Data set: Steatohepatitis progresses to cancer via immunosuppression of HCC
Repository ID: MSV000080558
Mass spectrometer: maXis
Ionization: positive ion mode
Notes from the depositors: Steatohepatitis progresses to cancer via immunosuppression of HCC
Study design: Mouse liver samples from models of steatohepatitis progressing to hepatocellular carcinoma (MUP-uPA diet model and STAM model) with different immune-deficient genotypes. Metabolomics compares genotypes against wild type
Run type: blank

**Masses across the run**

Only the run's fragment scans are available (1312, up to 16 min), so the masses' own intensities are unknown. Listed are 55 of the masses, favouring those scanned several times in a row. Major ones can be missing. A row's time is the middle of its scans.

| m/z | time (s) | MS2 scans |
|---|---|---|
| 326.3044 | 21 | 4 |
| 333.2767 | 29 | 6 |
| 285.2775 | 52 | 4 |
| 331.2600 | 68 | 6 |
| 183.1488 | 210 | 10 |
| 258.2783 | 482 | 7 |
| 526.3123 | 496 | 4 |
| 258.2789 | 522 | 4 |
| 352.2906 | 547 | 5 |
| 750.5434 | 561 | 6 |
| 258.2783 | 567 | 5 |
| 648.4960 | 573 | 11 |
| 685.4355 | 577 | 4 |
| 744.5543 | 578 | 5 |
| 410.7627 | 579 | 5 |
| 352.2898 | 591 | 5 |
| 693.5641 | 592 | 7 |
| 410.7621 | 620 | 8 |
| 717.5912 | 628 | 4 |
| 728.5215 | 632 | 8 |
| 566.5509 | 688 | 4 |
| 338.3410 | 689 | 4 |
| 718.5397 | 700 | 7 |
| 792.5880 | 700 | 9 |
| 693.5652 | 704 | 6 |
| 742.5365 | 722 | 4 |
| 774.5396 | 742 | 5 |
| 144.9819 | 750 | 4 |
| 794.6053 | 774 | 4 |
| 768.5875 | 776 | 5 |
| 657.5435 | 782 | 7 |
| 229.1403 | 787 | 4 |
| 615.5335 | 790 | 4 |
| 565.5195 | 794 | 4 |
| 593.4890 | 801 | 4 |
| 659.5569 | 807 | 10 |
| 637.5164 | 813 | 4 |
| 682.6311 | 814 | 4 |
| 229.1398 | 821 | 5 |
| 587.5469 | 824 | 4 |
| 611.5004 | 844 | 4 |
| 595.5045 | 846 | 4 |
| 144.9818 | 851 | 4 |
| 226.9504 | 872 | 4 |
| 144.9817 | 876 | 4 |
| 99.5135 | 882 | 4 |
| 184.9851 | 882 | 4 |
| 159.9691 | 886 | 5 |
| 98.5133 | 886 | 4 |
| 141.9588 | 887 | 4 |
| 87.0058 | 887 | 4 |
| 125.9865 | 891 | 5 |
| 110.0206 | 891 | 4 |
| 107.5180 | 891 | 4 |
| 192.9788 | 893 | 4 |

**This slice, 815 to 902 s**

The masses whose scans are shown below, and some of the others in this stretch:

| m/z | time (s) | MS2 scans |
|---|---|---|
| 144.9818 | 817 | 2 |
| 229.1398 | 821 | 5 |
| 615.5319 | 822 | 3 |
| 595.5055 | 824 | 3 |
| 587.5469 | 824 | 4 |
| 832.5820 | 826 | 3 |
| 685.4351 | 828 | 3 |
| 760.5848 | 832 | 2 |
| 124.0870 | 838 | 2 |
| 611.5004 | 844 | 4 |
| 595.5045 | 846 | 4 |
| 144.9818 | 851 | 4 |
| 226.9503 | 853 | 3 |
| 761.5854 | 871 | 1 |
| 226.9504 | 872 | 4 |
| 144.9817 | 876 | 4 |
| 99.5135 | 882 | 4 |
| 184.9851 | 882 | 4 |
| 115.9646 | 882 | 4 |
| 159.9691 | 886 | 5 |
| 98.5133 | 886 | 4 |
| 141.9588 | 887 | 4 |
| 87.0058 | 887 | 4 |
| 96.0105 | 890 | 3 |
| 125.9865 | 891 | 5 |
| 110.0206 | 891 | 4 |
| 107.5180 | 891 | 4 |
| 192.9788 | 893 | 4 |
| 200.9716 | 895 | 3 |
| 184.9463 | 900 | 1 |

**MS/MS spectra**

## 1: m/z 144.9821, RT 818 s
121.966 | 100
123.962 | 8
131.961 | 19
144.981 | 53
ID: Reads as inorganic or metal-containing ion.

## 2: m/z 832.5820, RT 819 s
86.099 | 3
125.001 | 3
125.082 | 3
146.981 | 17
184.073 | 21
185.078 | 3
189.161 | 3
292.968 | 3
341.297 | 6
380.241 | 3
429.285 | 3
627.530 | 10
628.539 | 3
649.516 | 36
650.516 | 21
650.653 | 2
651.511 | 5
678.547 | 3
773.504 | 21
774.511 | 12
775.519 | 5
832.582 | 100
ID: Best ion formula, uncertain: C46H84NNaO8P+.
Assigned peaks: m/z 832.582 precursor; m/z 775.519 C43H77NaO8P+; m/z 774.511 C42H74NNaO8P+; m/z 773.504 C43H75NaO8P+; m/z 146.981 C2H5NaO4P+

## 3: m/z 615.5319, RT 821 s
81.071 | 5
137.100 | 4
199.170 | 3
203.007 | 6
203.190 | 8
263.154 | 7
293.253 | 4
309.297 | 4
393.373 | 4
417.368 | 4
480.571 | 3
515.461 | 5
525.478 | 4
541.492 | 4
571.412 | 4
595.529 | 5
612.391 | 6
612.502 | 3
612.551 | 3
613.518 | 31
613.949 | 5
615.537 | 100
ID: Best ion formula, uncertain: C40H71O4+. This scan alone may not settle the call.

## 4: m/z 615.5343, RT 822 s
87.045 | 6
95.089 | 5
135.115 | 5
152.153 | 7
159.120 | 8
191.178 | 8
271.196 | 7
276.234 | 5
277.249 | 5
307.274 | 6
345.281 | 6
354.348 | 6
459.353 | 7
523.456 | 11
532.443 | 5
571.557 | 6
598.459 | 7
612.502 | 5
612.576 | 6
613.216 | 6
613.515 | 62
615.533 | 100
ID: Best ion formula, uncertain: C40H71O4+. This scan alone may not settle the call.

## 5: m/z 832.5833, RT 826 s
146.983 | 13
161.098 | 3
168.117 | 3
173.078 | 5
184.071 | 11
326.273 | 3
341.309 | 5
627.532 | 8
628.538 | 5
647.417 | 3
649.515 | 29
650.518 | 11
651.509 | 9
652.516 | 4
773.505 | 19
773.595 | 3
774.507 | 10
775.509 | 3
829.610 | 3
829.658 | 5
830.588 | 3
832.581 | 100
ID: Best ion formula, uncertain: C46H84NNaO8P+.
Assigned peaks: m/z 832.581 precursor; m/z 774.507 C42H74NNaO8P+; m/z 773.505 C43H75NaO8P+; m/z 173.078 C6H14NaO4+; m/z 161.098 C11H13O+

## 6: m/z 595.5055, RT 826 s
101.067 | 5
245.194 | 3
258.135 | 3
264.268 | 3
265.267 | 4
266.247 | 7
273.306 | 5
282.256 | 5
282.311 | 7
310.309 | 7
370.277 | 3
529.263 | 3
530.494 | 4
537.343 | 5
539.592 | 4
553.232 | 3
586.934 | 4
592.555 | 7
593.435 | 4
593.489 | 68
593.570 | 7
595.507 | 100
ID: Tentative formulas, best first: C35H67N2O5+ 0.10.

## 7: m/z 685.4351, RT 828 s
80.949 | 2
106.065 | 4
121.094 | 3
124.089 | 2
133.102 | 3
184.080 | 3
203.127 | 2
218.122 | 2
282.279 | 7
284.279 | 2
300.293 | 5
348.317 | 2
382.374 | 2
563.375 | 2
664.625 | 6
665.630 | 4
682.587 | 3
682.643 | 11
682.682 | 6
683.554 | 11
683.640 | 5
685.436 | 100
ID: Low-mass fragments fit 133.102 C10H13+, 106.065 C7H8N+.

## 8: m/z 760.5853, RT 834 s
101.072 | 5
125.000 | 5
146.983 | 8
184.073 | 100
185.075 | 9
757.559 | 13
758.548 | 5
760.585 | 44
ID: Likely formula C42H82NO8P ([M+H]+, ion C42H83NO8P+).
Assigned peaks: m/z 760.585 precursor; m/z 184.073 C5H15NO4P+; m/z 146.983 C4H4O4P+; m/z 125.000 C2H6O4P+

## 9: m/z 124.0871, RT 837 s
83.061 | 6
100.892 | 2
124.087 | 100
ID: Composition C6H10N3+; not identified further. This scan alone may not settle the call.
Assigned peaks: m/z 124.087 precursor; m/z 83.061 C4H7N2+

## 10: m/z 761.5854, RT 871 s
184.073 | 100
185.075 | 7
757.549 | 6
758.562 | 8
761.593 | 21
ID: A weak lead: PC 34:1, C42H82NO8P, [M+H]+. What was isolated is the M+1 isotope of that ion.

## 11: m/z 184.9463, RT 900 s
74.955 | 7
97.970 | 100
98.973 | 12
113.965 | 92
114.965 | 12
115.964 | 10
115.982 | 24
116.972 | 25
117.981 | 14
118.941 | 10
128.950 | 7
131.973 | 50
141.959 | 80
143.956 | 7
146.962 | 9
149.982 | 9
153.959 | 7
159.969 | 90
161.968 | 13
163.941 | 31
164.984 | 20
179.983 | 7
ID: Reads as inorganic or metal-containing ion.

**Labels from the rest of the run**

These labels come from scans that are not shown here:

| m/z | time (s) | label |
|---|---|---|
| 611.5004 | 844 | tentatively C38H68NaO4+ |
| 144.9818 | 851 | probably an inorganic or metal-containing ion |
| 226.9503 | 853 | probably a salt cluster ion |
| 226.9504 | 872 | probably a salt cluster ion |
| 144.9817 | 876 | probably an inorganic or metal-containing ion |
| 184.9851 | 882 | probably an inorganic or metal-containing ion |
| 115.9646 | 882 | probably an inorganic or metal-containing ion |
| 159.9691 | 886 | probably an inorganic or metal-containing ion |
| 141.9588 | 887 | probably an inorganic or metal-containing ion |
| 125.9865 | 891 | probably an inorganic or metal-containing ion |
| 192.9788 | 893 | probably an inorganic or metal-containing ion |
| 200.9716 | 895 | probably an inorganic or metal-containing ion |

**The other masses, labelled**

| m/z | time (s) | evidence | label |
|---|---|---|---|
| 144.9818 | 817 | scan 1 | probably an inorganic or metal-containing ion |
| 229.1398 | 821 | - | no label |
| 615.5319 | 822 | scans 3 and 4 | tentatively C40H71O4+ |
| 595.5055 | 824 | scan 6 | no label |
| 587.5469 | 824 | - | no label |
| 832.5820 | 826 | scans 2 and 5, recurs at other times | tentatively C46H84NNaO8P+ (perhaps background, or a peak's tail) |
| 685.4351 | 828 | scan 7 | no label |
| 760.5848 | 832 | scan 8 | probably C42H82NO8P [M+H]+ |
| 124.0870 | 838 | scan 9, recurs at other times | probably C6H10N3+ (perhaps background, or a peak's tail) |
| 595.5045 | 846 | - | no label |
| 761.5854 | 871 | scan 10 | perhaps an isotope peak of C42H83NO8P+ |
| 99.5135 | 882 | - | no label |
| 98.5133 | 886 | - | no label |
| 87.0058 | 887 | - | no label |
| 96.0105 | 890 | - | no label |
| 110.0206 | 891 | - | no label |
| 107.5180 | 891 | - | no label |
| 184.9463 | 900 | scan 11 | probably an inorganic or metal-containing ion |